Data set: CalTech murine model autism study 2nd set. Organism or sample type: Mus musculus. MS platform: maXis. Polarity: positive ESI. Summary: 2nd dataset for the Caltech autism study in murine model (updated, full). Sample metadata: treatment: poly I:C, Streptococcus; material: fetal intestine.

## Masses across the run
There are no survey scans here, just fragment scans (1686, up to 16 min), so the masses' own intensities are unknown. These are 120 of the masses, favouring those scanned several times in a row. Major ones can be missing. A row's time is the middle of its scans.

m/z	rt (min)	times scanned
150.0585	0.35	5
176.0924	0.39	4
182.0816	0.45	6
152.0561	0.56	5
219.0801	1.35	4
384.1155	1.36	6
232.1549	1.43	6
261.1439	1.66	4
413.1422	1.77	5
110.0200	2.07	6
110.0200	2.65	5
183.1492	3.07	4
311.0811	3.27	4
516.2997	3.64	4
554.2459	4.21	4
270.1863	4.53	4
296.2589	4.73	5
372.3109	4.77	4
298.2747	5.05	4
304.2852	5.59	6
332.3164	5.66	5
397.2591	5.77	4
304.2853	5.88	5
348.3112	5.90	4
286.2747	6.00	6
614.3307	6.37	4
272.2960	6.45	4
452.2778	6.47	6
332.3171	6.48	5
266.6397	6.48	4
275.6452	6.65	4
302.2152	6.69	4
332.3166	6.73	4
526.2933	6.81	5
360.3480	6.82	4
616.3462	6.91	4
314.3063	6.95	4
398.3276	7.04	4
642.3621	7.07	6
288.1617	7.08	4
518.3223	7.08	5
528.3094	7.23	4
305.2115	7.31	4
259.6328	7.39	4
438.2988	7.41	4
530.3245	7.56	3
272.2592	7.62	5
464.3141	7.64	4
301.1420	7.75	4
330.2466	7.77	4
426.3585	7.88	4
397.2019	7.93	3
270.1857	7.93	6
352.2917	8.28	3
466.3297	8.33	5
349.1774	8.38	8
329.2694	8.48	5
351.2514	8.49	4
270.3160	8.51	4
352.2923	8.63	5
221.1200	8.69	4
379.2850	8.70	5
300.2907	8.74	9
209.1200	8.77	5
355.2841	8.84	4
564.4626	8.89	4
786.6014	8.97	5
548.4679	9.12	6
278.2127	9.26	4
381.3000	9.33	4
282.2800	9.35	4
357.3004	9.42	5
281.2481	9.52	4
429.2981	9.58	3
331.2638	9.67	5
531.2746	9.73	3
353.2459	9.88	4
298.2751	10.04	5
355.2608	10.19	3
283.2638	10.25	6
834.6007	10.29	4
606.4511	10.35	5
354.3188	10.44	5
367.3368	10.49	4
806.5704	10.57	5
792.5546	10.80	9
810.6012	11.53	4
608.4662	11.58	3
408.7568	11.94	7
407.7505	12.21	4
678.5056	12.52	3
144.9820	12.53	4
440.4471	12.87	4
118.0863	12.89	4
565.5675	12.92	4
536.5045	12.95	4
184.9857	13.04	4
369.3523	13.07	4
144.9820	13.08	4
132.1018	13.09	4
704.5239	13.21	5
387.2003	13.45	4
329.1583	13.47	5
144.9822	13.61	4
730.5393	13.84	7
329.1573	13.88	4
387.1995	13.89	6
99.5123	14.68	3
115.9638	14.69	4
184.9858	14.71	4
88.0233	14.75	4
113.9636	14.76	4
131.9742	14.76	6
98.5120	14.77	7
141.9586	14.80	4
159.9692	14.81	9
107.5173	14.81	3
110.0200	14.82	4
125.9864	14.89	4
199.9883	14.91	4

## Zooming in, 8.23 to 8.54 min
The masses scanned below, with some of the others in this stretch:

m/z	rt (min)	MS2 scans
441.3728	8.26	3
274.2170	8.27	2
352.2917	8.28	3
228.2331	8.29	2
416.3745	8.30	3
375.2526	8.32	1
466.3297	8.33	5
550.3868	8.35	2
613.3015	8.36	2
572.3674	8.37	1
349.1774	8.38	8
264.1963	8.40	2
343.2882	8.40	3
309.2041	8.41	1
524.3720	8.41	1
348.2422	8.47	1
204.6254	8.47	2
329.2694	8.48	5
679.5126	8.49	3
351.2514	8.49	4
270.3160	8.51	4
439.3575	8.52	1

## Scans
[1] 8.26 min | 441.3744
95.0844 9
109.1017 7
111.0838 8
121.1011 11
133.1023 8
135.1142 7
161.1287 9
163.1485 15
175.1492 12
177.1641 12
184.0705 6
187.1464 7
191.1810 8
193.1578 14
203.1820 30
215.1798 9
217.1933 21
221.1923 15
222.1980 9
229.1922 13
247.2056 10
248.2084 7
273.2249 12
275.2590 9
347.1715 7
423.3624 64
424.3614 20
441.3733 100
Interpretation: Ion formula probably C30H49O2+.

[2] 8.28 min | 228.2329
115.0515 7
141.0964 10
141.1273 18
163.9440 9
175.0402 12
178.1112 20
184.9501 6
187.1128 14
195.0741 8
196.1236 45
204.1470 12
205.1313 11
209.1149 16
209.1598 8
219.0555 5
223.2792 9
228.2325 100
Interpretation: Ion formula probably C14H30NO+. This scan alone may not settle the call. Some main peaks are unassigned, so the spectrum may be mixed.

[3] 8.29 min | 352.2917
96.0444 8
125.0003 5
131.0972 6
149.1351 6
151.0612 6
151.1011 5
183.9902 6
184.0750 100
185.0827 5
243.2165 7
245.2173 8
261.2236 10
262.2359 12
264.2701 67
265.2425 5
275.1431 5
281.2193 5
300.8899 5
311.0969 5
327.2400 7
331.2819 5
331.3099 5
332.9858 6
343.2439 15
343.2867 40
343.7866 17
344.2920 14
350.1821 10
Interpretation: Small ions: 151.0612 C6H7N4O+, 96.0444 C5H6NO+. Formula: undetermined. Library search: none.

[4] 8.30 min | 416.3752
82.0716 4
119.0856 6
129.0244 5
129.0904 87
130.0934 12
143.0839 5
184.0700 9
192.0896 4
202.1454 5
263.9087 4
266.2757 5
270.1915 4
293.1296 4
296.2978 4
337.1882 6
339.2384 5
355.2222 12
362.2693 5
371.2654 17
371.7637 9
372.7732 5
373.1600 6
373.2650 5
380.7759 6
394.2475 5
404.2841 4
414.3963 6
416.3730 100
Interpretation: Ion formula probably C24H50NO4+. This scan alone may not settle the call. Confidence 0.80.
Annotated peaks:
- m/z 119.0856 C9H11+
- m/z 129.0904 C7H13O2+
- m/z 416.3730 C24H50NO4+ (precursor)
Candidates for C24H46O4 [M+NH4]+, with the chance of each:
- 34% Dilauroyl peroxide, CCCCCCCCCCCC(=O)OOC(=O)CCCCCCCCCCC
- 66% other

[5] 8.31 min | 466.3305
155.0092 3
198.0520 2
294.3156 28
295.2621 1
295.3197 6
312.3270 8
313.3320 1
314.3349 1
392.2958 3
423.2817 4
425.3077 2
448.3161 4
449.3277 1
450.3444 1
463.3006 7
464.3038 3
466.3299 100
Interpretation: Composition C23H49NO6P+; not identified further. This scan alone may not settle the call. Confidence 0.96.
Annotated peaks:
- m/z 198.0520 C5H13NO5P+
- m/z 294.3156 C20H40N+
- m/z 312.3270 C20H42NO+
- m/z 466.3299 C23H49NO6P+ (precursor)

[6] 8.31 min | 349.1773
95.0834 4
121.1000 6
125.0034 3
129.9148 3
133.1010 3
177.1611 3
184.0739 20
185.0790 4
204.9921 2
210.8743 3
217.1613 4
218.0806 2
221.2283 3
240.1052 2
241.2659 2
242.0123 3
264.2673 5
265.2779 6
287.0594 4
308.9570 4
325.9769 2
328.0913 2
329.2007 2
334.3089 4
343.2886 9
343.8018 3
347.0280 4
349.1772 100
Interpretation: Small ions: 133.1010 C10H13+. Formula: undetermined. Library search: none.

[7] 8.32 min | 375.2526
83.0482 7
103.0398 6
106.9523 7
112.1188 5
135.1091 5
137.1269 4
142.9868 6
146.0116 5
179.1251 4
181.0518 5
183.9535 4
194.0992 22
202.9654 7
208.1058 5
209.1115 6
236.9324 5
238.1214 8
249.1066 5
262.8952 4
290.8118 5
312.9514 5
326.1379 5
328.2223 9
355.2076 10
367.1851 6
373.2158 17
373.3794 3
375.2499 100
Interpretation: Ion formula probably C21H36NaO4+. This ion alone may not settle the call.

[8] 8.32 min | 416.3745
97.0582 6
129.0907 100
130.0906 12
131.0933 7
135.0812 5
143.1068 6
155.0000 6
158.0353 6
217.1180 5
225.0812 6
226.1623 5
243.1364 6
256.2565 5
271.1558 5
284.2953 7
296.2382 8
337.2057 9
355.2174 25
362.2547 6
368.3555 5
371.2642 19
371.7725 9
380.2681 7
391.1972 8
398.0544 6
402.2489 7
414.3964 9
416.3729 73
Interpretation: Ion formula probably C24H50NO4+. Confidence 0.66.
Annotated peaks:
- m/z 129.0907 C7H13O2+
- m/z 135.0812 C9H11O+
- m/z 143.1068 C8H15O2+
- m/z 284.2953 C18H38NO+
- m/z 416.3729 C24H50NO4+ (precursor)

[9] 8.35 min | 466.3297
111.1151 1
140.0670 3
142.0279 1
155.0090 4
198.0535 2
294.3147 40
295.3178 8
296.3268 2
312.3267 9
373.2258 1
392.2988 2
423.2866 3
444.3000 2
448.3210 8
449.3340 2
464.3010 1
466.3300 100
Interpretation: A weak lead: LPE O-18:1, C23H48NO6P, [M+H]+. This scan alone may not settle the call. Confidence 0.69.
Annotated peaks:
- m/z 198.0535 C5H13NO5P+
- m/z 294.3147 C20H40N+
- m/z 312.3267 C20H42NO+
- m/z 423.2866 C21H44O6P+ (loss of C2H5N)
- m/z 466.3300 C23H49NO6P+ (precursor)

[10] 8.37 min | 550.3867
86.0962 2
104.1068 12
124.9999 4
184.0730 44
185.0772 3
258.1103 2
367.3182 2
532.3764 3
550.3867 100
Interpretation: Fragments are those of a lysophosphatidylcholine. Mass fits LPC 20:1, C28H56NO7P, as [M+H]+.
Annotated peaks:
- m/z 86.0962 C5H12N+
- m/z 104.1068 C5H14NO+
- m/z 124.9999 C2H6O4P+
- m/z 184.0730 C5H15NO4P+
- m/z 258.1103 C8H21NO6P+
- m/z 532.3764 C28H55NO6P+ (loss of H2O)
- m/z 550.3867 C28H57NO7P+ (precursor)

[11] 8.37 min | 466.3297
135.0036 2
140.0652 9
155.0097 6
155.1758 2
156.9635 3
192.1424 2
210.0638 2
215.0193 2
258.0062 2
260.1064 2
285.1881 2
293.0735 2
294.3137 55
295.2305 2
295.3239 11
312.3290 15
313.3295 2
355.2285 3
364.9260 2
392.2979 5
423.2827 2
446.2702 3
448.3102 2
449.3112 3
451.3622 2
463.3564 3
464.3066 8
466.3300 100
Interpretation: Composition C23H49NO6P+; not identified further.

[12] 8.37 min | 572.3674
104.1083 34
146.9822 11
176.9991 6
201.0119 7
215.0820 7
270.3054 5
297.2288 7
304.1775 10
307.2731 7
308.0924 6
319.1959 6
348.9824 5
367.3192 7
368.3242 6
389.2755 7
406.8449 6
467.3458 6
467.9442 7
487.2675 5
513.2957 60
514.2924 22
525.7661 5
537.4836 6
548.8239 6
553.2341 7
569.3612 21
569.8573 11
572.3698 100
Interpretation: Elutes with scan 10, and together they fit one molecule, C28H56NO7P, as [M+H]+ there and [M+Na]+ here. So this ion is probably C28H56NNaO7P+.

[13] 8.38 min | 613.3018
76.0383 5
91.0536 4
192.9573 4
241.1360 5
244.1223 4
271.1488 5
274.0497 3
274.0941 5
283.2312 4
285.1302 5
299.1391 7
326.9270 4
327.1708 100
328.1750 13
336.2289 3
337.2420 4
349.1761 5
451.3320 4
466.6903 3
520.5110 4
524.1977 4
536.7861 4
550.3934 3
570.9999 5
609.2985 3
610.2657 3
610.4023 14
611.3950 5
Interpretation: Likely formula C35H40N4O6 ([M+H]+, ion C35H41N4O6+). Confidence 0.78. Likely class: Tetrapyrroles and derivatives. This scan alone may not settle the call.
Annotated peaks:
- m/z 271.1488 C21H19+
- m/z 299.1391 C17H19N2O3+
- m/z 327.1708 C19H23N2O3+
- m/z 349.1761 C18H25N2O5+
Candidates for C35H40N4O6 [M+H]+, with the chance of each:
- 12% C=CC1=C(C)C(=C(C)c2[nH]c(C(C)c3[nH]c(C=C4NC(=O)C(C)=C4C=C)c(C)c3CCC(=O)O)c(CCC(=O)O)c2C)NC1=O
- 88% other

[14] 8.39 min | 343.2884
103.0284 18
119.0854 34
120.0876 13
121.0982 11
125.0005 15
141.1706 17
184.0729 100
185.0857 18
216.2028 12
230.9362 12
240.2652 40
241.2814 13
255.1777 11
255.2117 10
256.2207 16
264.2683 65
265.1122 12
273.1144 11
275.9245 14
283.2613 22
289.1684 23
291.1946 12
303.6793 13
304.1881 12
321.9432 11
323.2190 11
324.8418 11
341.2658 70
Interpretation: Small ions: 119.0854 C9H11+. Formula: undetermined. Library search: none.

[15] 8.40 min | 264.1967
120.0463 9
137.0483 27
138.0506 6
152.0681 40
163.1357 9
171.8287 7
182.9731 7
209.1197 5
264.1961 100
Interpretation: Ion formula probably C16H26NO2+. This scan alone may not settle the call.

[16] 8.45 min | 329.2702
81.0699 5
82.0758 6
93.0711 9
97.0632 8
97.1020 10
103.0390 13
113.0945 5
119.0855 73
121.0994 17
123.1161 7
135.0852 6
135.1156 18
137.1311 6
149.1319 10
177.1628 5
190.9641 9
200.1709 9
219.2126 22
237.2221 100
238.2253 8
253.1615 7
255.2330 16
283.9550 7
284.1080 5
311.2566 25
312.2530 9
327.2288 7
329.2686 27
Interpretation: Likely the lipid MG 16:1 (C19H36O4, [M+H]+). This scan alone may not settle the call. Confidence 0.71.
Annotated peaks:
- m/z 81.0699 C6H9+
- m/z 97.1020 C7H13+
- m/z 103.0390 C4H7O3+
- m/z 119.0855 C9H11+
- m/z 123.1161 C9H15+
- m/z 149.1319 C11H17+
- m/z 177.1628 C13H21+
- m/z 237.2221 C16H29O+ (loss of C3H8O3)
- m/z 329.2686 C19H37O4+ (precursor)

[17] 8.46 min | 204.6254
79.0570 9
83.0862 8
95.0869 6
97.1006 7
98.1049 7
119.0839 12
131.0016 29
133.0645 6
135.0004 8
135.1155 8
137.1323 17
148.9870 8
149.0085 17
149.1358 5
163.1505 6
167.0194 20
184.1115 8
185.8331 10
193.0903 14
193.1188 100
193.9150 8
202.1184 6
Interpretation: Formula: undetermined. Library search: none.

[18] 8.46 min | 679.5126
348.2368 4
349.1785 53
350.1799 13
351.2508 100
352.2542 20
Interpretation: Appears at about the same time as scan 16, and together they fit one molecule, C19H36O4, as [M+H]+ there and [2M+Na]+ here. A weak lead: MG 16:1, C19H36O4, [2M+Na]+. This ion alone may not settle the call. Confidence 0.57.
Annotated peaks:
- m/z 351.2508 C19H36NaO4+

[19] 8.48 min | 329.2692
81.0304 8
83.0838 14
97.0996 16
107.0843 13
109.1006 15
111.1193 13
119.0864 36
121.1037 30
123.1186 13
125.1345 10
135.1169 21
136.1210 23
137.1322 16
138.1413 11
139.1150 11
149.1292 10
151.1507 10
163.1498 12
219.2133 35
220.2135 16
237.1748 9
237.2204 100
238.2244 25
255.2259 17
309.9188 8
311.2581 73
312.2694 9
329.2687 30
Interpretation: Likely the lipid MG 16:1 (C19H36O4, [M+H]+). Confidence 0.76.
Annotated peaks:
- m/z 109.1006 C8H13+
- m/z 119.0864 C9H11+
- m/z 135.1169 C10H15+
- m/z 137.1322 C10H17+
- m/z 237.2204 C16H29O+ (loss of C3H8O3)
- m/z 311.2581 C19H35O3+ (loss of H2O)
- m/z 329.2687 C19H37O4+ (precursor)

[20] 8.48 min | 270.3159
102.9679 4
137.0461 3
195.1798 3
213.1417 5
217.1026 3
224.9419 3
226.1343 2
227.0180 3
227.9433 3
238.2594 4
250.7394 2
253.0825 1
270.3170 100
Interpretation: Ion formula probably C18H40N+.

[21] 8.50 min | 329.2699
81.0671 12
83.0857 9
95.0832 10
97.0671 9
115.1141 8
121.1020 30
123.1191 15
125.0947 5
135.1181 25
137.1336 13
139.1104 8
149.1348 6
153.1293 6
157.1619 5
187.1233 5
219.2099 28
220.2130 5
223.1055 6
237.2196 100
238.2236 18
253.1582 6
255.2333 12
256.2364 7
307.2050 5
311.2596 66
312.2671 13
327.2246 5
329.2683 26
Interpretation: Composition C19H37O4+; not identified further. This scan alone may not settle the call.

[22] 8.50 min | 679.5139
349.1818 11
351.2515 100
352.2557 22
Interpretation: Comes out with scan 16, and together they fit one molecule, C19H36O4, as [M+H]+ there and [2M+Na]+ here. A weak lead: MG 16:1, C19H36O4, [2M+Na]+. This ion alone may not settle the call. Confidence 0.59.
Annotated peaks:
- m/z 351.2515 C19H36NaO4+

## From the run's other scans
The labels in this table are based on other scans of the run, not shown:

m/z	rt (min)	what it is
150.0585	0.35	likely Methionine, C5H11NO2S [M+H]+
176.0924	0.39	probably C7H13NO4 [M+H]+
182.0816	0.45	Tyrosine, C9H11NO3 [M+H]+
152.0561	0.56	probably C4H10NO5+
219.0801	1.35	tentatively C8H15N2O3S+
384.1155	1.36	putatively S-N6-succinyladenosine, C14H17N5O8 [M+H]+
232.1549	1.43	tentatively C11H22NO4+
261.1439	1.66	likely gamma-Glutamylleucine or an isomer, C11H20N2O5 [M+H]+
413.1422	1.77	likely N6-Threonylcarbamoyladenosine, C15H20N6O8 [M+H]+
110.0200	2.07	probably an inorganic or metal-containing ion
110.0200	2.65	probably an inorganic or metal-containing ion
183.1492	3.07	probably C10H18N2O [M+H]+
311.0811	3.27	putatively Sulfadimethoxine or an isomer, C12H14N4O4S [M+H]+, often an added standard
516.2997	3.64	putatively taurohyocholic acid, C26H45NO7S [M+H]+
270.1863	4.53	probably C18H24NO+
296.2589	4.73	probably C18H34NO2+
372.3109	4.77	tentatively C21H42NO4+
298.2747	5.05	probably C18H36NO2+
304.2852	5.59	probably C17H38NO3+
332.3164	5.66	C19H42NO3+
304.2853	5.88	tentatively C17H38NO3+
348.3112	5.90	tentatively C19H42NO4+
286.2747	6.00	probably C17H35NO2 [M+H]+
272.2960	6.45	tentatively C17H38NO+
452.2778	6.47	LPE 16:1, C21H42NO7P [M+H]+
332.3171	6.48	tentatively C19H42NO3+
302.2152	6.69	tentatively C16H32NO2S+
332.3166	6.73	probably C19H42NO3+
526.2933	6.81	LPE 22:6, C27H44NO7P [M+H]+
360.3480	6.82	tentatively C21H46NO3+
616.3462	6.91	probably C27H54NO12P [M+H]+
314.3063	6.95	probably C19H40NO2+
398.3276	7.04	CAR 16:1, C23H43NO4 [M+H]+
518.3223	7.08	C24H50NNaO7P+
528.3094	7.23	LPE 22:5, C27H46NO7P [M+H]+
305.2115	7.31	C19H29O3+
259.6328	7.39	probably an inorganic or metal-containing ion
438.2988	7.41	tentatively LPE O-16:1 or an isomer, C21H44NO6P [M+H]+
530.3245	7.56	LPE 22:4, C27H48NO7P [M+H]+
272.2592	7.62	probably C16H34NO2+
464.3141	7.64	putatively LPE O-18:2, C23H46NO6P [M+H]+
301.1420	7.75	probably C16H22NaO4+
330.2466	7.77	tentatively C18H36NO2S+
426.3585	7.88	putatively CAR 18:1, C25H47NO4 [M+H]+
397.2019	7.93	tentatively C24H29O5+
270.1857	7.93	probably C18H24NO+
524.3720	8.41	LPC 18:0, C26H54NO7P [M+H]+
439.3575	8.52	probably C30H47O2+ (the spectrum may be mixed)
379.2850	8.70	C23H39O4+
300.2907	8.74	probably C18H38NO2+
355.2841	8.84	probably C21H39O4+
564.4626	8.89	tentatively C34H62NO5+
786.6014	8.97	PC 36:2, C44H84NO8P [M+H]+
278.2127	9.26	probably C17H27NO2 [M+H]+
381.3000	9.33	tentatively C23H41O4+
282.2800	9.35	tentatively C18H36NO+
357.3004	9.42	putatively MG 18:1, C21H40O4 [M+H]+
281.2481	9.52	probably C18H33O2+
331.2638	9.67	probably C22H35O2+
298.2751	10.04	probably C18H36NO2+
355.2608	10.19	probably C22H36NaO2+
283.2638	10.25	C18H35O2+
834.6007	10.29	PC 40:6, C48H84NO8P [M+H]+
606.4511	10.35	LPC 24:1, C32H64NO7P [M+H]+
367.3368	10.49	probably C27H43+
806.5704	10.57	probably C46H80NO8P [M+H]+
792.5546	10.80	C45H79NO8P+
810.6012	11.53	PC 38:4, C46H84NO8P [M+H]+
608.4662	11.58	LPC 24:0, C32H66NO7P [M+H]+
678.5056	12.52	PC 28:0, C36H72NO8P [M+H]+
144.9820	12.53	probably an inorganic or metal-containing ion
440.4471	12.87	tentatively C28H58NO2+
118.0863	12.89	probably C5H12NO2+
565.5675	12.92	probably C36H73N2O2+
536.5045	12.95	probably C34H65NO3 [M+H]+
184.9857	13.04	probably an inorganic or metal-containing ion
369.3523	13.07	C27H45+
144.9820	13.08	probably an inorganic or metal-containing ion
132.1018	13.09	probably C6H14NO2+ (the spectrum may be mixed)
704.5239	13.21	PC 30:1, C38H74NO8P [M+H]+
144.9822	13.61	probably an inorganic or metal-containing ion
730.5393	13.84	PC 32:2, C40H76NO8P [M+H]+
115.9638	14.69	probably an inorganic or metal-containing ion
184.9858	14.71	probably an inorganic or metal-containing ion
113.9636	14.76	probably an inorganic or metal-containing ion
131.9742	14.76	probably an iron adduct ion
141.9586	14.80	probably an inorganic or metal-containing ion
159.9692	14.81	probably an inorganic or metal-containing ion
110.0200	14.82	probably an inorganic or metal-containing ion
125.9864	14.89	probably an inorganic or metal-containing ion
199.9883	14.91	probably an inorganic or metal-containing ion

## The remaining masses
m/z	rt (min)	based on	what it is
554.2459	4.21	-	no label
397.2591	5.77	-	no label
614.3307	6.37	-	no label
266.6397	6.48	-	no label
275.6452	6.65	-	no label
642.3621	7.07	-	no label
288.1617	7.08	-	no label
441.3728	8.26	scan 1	tentatively C30H49O2+
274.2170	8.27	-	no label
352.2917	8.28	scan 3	no label
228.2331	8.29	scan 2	tentatively C14H30NO+ (the spectrum may be mixed)
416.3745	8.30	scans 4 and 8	tentatively C24H50NO4+
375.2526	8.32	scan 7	tentatively C21H36NaO4+
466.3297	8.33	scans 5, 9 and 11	tentatively LPE O-18:1, C23H48NO6P [M+H]+
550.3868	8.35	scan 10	LPC 20:1, C28H56NO7P [M+H]+
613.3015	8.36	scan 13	probably C35H40N4O6 [M+H]+
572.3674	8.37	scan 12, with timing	probably [M+Na]+ of the molecule that gives 550.3868 (LPC 20:1)
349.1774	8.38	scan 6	no label
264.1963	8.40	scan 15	tentatively C16H26NO2+
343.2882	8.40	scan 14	no label
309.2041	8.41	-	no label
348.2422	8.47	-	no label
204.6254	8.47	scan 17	no label
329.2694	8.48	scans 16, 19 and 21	likely MG 16:1, C19H36O4 [M+H]+
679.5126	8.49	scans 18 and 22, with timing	probably [2M+Na]+ of the molecule that gives 329.2694 (likely MG 16:1)
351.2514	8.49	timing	probably [M+Na]+ of the molecule that gives 329.2694 (likely MG 16:1)
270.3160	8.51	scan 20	tentatively C18H40N+
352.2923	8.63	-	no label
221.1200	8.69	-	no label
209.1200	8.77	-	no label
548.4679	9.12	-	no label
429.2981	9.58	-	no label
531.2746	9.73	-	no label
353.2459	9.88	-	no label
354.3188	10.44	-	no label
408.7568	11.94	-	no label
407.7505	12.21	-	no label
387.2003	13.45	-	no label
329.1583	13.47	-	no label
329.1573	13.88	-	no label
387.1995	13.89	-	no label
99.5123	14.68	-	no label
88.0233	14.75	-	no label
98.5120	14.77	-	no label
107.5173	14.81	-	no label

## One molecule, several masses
- At 8.35 min, 2 masses probably come from one molecule, LPC 20:1 (C28H56NO7P): 550.3868 [M+H]+ and 572.3674 [M+Na]+.
- At 8.48 min, 3 masses probably come from one molecule, likely MG 16:1 (C19H36O4): 329.2694 [M+H]+, 351.2514 [M+Na]+ and 679.5126 [2M+Na]+.